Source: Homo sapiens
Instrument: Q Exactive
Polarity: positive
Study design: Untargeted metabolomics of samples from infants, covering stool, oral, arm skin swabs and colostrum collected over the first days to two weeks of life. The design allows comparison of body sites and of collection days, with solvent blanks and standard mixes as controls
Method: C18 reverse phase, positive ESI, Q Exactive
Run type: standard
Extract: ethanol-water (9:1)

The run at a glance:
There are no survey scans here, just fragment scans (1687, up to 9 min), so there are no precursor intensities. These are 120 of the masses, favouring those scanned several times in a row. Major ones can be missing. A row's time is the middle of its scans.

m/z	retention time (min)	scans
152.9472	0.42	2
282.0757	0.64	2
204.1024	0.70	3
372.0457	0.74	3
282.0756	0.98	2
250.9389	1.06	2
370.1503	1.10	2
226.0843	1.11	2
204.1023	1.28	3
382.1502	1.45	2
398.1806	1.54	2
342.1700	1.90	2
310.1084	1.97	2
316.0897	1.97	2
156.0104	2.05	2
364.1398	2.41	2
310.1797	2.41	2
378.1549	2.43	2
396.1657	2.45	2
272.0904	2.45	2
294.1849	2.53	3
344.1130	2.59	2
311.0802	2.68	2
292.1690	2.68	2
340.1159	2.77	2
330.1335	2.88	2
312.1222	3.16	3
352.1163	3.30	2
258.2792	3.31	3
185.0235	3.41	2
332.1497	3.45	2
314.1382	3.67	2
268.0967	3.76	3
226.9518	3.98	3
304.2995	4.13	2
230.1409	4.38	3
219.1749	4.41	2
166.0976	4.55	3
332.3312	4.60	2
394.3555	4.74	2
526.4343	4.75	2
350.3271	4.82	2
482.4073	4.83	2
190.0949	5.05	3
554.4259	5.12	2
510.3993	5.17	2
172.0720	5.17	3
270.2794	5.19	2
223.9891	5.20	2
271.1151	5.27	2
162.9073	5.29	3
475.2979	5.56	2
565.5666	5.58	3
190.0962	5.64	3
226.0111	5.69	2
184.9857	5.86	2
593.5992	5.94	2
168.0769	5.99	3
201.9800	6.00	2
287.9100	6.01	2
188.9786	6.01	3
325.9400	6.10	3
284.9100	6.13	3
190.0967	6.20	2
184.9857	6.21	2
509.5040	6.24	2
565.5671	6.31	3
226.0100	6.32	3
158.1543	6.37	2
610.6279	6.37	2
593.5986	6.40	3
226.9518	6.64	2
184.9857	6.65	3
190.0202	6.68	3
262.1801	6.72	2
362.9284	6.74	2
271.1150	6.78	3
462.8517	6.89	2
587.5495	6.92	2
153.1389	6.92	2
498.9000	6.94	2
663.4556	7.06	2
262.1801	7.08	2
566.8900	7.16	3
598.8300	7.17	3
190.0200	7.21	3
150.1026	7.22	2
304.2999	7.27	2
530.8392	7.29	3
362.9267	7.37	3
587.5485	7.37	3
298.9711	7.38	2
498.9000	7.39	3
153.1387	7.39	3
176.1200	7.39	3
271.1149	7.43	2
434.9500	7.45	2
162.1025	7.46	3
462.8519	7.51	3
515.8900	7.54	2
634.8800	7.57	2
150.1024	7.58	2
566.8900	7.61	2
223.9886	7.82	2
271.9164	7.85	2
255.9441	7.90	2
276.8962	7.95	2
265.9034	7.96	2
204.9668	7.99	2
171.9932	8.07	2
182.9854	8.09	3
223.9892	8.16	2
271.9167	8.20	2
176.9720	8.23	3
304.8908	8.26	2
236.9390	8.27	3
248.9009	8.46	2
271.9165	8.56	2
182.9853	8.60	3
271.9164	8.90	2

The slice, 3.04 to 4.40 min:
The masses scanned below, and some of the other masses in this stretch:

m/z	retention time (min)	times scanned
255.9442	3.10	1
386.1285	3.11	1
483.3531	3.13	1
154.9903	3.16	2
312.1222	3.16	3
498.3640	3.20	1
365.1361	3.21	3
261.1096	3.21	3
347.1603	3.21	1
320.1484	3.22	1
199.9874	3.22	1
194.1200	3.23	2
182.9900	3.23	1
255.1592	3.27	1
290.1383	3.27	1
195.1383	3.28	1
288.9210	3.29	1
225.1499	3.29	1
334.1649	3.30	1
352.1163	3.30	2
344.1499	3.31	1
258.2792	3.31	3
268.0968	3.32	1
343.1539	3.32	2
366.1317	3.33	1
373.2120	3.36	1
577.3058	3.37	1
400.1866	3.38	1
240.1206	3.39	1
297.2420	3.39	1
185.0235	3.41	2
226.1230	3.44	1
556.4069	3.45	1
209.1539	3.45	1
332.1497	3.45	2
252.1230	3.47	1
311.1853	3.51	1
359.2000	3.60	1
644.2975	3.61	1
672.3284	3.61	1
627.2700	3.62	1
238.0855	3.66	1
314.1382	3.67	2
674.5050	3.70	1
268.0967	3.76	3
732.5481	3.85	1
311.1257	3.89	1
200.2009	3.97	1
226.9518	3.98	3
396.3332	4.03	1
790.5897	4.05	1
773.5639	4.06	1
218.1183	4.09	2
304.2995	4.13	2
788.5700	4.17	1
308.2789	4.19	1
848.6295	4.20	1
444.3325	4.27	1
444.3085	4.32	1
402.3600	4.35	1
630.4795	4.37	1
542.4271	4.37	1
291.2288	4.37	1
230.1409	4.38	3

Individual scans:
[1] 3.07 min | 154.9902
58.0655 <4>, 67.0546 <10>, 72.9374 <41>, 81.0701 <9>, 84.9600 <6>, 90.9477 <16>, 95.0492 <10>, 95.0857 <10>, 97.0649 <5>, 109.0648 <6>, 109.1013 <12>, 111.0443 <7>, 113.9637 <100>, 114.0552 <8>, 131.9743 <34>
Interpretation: Probably not a sample metabolite as such: iron adduct ion, FeC4H7N2O+.

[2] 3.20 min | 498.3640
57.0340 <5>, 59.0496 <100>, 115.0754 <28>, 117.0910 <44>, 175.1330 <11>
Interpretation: C24H52NO9+; most likely C24H48O9 as [M+NH4]+. No structure assigned. Likely class: Organooxygen compounds.
Peak assignments: 57.0340 = C3H5O+; 59.0496 = C3H7O+; 115.0754 = C6H11O2+; 117.0910 = C6H13O2+; 175.1330 = C9H19O3+

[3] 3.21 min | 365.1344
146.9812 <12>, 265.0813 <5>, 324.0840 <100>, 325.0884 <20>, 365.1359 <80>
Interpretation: Ion formula probably C20H22NaO5+. A better scan would help confirm this. Some main peaks are unassigned, so the spectrum may be mixed.

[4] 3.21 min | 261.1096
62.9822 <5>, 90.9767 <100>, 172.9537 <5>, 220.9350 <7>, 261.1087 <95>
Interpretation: Likely inorganic or metal-containing ion.

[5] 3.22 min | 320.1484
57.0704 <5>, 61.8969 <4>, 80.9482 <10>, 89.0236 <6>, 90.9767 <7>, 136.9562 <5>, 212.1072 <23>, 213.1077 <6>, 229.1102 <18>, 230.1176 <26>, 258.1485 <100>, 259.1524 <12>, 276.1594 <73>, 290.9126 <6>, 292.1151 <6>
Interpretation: Ion formula probably C17H22NO5+.
Peak assignments: 57.0704 = C4H9+; 89.0236 = C3H5O3+; 212.1072 = C14H14NO+ (loss of C3H8O4); 229.1102 = C14H15NO2+•; 230.1176 = C14H16NO2+ (loss of C3H6O3); 258.1485 = C16H20NO2+ (loss of CH2O3); 276.1594 = C16H22NO3+ (loss of CO2)

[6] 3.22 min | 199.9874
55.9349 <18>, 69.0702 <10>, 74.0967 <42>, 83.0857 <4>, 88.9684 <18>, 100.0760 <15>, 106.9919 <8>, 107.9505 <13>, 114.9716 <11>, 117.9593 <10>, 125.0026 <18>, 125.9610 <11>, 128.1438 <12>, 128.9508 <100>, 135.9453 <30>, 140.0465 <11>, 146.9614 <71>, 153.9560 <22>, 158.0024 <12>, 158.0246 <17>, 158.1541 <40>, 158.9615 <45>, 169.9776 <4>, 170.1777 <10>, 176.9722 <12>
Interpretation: Probably not a sample metabolite as such: iron adduct ion, FeC5H8N2O3+.

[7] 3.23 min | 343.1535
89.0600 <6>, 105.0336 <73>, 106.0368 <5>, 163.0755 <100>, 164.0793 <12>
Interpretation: [M+H]+ of C20H22O5; best candidate, uncertain: Di(propylene glycol) dibenzoate, CC(COCC(C)OC(=O)c1ccccc1)OC(=O)c1ccccc1. Likely class: Benzene and substituted derivatives.
Structure candidates for C20H22O5 [M+H]+, most likely first: Di(propylene glycol) dibenzoate, CC(COCC(C)OC(=O)c1ccccc1)OC(=O)c1ccccc1 0.61; 2-(2-benzoyloxypropoxy)propyl benzoate, CC(COC(=O)c1ccccc1)OCC(C)OC(=O)c1ccccc1 0.11; 3-(3-benzoyloxypropoxy)propyl benzoate, O=C(OCCCOCCCOC(=O)c1ccccc1)c1ccccc1 0.10; 2-(1-benzoyloxypropan-2-yloxy)propyl benzoate, CC(COC(=O)c1ccccc1)OC(C)COC(=O)c1ccccc1 0.09; something else 0.09
Peak assignments: 105.0336 = C7H5O+; 163.0755 = C10H11O2+ (loss of C10H12O3)

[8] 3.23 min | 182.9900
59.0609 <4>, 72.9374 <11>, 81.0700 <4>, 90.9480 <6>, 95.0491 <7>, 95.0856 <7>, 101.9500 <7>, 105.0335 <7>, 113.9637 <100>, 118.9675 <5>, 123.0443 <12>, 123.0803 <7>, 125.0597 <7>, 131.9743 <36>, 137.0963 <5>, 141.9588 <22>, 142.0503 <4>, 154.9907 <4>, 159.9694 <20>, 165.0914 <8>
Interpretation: Likely inorganic or metal-containing ion. A better scan would help confirm this.

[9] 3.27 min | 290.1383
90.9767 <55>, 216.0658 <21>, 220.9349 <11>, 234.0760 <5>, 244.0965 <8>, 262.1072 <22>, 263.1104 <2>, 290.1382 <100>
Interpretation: C16H20NO4+; most likely C16H19NO4 as [M+H]+. No structure assigned.

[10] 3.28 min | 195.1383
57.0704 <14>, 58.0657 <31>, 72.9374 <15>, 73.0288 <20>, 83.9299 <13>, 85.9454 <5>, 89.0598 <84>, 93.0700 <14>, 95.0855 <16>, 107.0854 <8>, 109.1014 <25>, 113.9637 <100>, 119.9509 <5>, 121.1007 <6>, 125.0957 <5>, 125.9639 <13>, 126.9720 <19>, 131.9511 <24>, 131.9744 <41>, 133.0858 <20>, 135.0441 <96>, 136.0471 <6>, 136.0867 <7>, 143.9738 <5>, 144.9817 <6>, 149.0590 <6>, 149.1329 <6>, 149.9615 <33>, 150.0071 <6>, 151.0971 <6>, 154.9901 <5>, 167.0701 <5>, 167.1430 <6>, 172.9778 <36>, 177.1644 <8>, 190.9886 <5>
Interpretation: C12H19O2+; most likely C12H18O2 as [M+H]+. No structure assigned. Some main peaks are unassigned, so the spectrum may be mixed.

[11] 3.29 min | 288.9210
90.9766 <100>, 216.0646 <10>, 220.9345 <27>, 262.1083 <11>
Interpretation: Likely inorganic or metal-containing ion.

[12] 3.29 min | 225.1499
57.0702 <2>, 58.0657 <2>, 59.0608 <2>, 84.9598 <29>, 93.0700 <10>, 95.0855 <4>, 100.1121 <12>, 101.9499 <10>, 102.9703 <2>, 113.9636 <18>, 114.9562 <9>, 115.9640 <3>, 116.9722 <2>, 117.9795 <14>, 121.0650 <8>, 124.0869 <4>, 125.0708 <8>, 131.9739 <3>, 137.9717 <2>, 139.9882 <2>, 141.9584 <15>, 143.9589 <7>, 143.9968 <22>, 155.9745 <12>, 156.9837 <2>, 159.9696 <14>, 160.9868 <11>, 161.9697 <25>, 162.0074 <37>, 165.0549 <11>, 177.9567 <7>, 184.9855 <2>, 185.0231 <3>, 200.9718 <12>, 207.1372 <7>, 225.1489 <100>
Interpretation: Composition C13H21O3+; not identified further. A better scan would help confirm this. Some main peaks are unassigned, so the spectrum may be mixed.

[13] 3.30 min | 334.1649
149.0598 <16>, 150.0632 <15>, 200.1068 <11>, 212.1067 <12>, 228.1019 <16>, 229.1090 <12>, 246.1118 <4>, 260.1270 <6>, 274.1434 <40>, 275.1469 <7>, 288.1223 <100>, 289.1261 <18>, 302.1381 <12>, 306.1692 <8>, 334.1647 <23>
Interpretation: C18H24NO5+; most likely C18H23NO5 as [M+H]+. No structure assigned.
Peak assignments: 149.0598 = C9H9O2+ (loss of C9H15NO3); 200.1068 = C13H14NO+ (loss of C5H10O4); 212.1067 = C14H14NO+ (loss of C4H10O4); 228.1019 = C14H14NO2+ (loss of C4H10O3); 229.1090 = C14H15NO2+•; 246.1118 = C14H16NO3+ (loss of C4H8O2); 260.1270 = C15H18NO3+ (loss of C3H6O2); 274.1434 = C16H20NO3+ (loss of C2H4O2); 288.1223 = C16H18NO4+ (loss of C2H6O); 302.1381 = C17H20NO4+ (loss of CH4O); 306.1692 = C17H24NO4+ (loss of CO); 334.1647 = C18H24NO5+ precursor

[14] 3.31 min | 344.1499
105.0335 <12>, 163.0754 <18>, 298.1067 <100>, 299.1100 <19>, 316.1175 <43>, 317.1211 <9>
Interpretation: C19H22NO5+; most likely C19H21NO5 as [M+H]+. No structure assigned.
Peak assignments: 105.0335 = C7H5O+; 163.0754 = C10H11O2+ (loss of C9H11NO3); 298.1067 = C17H16NO4+ (loss of C2H6O); 316.1175 = C17H18NO5+ (loss of C2H4)

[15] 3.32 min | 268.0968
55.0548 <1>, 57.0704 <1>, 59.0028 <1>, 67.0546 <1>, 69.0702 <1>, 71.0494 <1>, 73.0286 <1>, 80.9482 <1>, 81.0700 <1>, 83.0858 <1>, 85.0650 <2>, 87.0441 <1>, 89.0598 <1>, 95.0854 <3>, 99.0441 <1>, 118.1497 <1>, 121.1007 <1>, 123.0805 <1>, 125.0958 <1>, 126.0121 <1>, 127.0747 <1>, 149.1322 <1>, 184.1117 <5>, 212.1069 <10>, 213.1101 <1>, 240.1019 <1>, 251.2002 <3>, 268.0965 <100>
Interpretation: Composition C16H14NO3+; not identified further.
Peak assignments: 55.0548 = C4H7+; 67.0546 = C5H7+; 71.0494 = C4H7O+ (loss of C12H7NO2); 73.0286 = C3H5O2+ (loss of C13H9NO); 81.0700 = C6H9+ (loss of C10H5NO3); 87.0441 = C4H7O2+ (loss of C12H7NO); 99.0441 = C5H7O2+ (loss of C11H7NO); 184.1117 = C13H14N+ (loss of C3O3); 212.1069 = C14H14NO+ (loss of C2O2); 240.1019 = C15H14NO2+ (loss of CO); 268.0965 = C16H14NO3+ precursor

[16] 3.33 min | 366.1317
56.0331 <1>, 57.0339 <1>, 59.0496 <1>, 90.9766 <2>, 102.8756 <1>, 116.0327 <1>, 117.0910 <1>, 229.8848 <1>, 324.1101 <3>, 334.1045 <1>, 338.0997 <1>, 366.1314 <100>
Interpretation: Elutes with scan 14, and the two masses fit one molecule, C19H21NO5, as [M+H]+ there and [M+Na]+ here. The ion is then C19H21NNaO5+.

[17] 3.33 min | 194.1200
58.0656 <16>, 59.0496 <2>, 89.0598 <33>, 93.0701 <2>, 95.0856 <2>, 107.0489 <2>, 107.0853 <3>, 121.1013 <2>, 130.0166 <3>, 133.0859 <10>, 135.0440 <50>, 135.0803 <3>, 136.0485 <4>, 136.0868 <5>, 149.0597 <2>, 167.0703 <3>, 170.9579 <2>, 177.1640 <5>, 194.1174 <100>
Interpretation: C11H16NO2+; most likely C11H15NO2 as [M+H]+. No structure assigned.
Peak assignments: 58.0656 = C3H8N+ (loss of C8H8O2); 59.0496 = C3H7O+ (loss of C8H9NO); 93.0701 = C7H9+ (loss of C4H7NO2); 95.0856 = C7H11+ (loss of C4H5NO2); 107.0489 = C7H7O+ (loss of C4H9NO); 107.0853 = C8H11+ (loss of C3H5NO2); 121.1013 = C9H13+ (loss of C2H3NO2); 135.0440 = C8H7O2+ (loss of C3H9N); 135.0803 = C9H11O+ (loss of C2H5NO); 149.0597 = C9H9O2+ (loss of C2H7N); 194.1174 = C11H16NO2+ precursor

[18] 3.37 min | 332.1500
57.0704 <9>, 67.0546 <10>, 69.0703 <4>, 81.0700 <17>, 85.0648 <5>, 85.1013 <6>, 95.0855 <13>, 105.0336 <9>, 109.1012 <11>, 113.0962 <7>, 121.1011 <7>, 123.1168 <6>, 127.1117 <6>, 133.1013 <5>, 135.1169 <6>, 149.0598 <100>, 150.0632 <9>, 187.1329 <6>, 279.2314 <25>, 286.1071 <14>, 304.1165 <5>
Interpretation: Composition C18H22NO5+; not identified further.
Structure candidates for C18H18O5 [M+NH4]+, most likely first: Diethylene glycol dibenzoate, O=C(OCCOCCOC(=O)c1ccccc1)c1ccccc1 0.27; something else 0.73
Peak assignments: 57.0704 = C4H9+; 67.0546 = C5H7+; 69.0703 = C5H9+; 81.0700 = C6H9+; 85.0648 = C5H9O+; 85.1013 = C6H13+; 95.0855 = C7H11+; 105.0336 = C7H5O+; 109.1012 = C8H13+; 113.0962 = C7H13O+; 121.1011 = C9H13+; 123.1168 = C9H15+; 127.1117 = C8H15O+; 133.1013 = C10H13+ (loss of C8H9NO5); 135.1169 = C10H15+ (loss of C8H7NO5); 149.0598 = C9H9O2+ (loss of C9H13NO3); 286.1071 = C16H16NO4+ (loss of C2H6O); 304.1165 = C16H18NO5+ (loss of C2H4)

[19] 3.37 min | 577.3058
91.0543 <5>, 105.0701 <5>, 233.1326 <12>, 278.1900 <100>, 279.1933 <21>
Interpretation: Ion formula probably C28H47O12+. The selected precursor is its M+2 isotope peak.

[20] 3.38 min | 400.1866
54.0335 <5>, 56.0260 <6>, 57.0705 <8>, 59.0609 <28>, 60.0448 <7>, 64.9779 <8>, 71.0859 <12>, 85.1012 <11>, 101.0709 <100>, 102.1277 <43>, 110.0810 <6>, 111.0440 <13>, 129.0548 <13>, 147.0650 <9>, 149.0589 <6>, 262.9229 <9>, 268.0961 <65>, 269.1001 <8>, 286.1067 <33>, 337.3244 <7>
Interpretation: Tentative formulas, best first: C21H26N3O5+ 0.59. The first would be C21H25N3O5 as [M+H]+. If C21H26N3O5+: assigned ions: 286.1067 C16H16NO4+, 268.0961 C16H14NO3+, 149.0589 C9H9O2+, 147.0650 C6H11O4+, 129.0548 C6H9O3+, 111.0440 C6H7O2+, 102.1277 C6H16N+, 101.0709 C4H9N2O+, 85.1012 C6H13+, 71.0859 C5H11+, 60.0448 C2H6NO+, 59.0609 C2H7N2+, 57.0705 C4H9+, 54.0335 C3H4N+. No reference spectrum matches.

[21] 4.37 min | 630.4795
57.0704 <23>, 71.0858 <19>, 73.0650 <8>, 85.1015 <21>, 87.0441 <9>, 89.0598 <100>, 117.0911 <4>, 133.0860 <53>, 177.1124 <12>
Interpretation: [M+NH4]+ of C31H64O11; a weak lead is CCCCCCCCCCCOCCOCCOCCOCCOCCOCCOCCOCCOCCOCCO or something close to it.
Peak assignments: 57.0704 = C4H9+; 71.0858 = C5H11+; 73.0650 = C4H9O+; 85.1015 = C6H13+; 87.0441 = C4H7O2+; 89.0598 = C4H9O2+; 117.0911 = C6H13O2+; 133.0860 = C6H13O3+; 177.1124 = C8H17O4+

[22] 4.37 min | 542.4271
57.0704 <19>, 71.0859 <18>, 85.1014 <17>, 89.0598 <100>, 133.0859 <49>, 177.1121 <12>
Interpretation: [M+NH4]+ of C27H56O9; a weak lead is CCCCCCCCCCCOCCOCCOCCOCCOCCOCCOCCOCCO or something close to it. Likely class: Organooxygen compounds.
Peak assignments: 57.0704 = C4H9+; 71.0859 = C5H11+; 85.1014 = C6H13+; 89.0598 = C4H9O2+; 133.0859 = C6H13O3+; 177.1121 = C8H17O4+

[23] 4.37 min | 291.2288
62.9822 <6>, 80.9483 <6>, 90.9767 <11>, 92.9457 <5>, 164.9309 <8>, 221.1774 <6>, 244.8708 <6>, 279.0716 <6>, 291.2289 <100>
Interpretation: Composition C17H32NaO2+; not identified further. This ion alone may not settle the call.

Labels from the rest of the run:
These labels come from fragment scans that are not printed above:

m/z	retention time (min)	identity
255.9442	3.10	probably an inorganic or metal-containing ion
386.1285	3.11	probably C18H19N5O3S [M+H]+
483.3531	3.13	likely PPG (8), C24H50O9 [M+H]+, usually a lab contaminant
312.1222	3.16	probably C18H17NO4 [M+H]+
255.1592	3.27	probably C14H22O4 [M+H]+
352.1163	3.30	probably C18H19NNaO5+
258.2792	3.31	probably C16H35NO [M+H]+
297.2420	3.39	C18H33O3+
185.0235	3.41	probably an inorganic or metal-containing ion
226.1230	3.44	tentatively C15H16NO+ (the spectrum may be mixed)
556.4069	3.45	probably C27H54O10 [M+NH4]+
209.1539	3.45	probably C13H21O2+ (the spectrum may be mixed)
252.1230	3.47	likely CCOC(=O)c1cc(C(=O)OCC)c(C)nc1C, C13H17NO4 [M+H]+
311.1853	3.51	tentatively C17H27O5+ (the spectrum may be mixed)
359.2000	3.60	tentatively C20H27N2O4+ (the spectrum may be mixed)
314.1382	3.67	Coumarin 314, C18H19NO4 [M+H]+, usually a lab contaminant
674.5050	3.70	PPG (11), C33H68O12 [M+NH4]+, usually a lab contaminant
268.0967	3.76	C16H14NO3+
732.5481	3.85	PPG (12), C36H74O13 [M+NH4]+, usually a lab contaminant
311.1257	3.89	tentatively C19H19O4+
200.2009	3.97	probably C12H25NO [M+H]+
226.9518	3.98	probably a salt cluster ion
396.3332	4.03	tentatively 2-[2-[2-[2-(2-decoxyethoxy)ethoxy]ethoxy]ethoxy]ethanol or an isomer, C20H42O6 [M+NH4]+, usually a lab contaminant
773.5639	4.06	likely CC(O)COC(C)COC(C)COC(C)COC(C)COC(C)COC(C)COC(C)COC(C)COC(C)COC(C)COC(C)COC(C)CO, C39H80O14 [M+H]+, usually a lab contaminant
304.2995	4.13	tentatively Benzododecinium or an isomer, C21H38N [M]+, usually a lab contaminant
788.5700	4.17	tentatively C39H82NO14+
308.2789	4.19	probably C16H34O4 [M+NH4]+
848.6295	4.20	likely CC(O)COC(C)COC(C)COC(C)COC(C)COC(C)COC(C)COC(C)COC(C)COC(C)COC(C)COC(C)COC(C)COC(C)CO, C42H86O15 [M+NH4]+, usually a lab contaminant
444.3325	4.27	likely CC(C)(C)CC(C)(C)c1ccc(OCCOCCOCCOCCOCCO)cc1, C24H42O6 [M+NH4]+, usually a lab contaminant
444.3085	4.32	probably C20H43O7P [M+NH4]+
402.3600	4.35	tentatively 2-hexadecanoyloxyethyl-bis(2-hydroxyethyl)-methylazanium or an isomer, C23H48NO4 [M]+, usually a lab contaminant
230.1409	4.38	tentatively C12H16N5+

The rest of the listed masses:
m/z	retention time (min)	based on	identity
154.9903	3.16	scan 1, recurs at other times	probably an iron adduct ion (perhaps background, or a peak's tail)
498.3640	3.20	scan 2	probably C24H48O9 [M+NH4]+
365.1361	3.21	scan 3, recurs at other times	tentatively C20H22NaO5+ (the spectrum may be mixed) (perhaps background, or a peak's tail)
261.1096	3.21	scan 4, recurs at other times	probably an inorganic or metal-containing ion (perhaps background, or a peak's tail)
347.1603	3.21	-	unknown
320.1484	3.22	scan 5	tentatively C17H22NO5+
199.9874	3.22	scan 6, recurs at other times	probably an iron adduct ion (perhaps background, or a peak's tail)
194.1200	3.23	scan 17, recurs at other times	probably C11H15NO2 [M+H]+ (perhaps background, or a peak's tail)
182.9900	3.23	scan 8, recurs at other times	probably an inorganic or metal-containing ion (perhaps background, or a peak's tail)
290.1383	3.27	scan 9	probably C16H19NO4 [M+H]+
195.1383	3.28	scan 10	probably C12H18O2 [M+H]+ (the spectrum may be mixed)
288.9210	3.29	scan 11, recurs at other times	probably an inorganic or metal-containing ion (perhaps background, or a peak's tail)
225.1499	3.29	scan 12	probably C13H21O3+ (the spectrum may be mixed)
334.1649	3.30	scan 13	probably C18H23NO5 [M+H]+
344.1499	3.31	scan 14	probably C19H21NO5 [M+H]+
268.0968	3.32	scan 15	C16H14NO3+
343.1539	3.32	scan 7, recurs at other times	tentatively Di(propylene glycol) dibenzoate, C20H22O5 [M+H]+, usually a lab contaminant (perhaps background, or a peak's tail)
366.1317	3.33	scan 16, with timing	probably [M+Na]+ of the molecule that gives 344.1499 (C19H21NO5)
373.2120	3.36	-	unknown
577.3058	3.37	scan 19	perhaps an isotope peak of C28H47O12+
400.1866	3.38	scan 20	unknown
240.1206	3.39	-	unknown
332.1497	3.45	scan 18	C18H22NO5+
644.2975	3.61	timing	probably [2M+NH4]+ of the molecule that gives 314.1382 (Coumarin 314), usually a lab contaminant
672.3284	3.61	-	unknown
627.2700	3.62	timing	probably [2M+H]+ of the molecule that gives 314.1382 (Coumarin 314), usually a lab contaminant
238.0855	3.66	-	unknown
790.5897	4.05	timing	probably [M+NH4]+ of the molecule that gives 773.5639 (C39H80O14), usually a lab contaminant
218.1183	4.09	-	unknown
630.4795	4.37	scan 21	tentatively CCCCCCCCCCCOCCOCCOCCOCCOCCOCCOCCOCCOCCOCCO or an isomer, C31H64O11 [M+NH4]+, usually a lab contaminant
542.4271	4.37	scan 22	tentatively CCCCCCCCCCCOCCOCCOCCOCCOCCOCCOCCOCCO or an isomer, C27H56O9 [M+NH4]+, usually a lab contaminant
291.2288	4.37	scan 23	probably C17H32NaO2+

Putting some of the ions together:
- At 3.31 min, 2 masses probably come from one molecule, C19H21NO5: 344.1499 [M+H]+ and 366.1317 [M+Na]+.
- At 3.67 min, 3 masses probably come from one molecule, Coumarin 314 (C18H19NO4), usually a lab contaminant: 314.1382 [M+H]+, 627.2700 [2M+H]+ and 644.2975 [2M+NH4]+.
- At 4.06 min, 2 masses probably come from one molecule, likely CC(O)COC(C)COC(C)COC(C)COC(C)COC(C)COC(C)COC(C)COC(C)COC(C)COC(C)COC(C)COC(C)CO (C39H80O14), usually a lab contaminant: 773.5639 [M+H]+ and 790.5897 [M+NH4]+.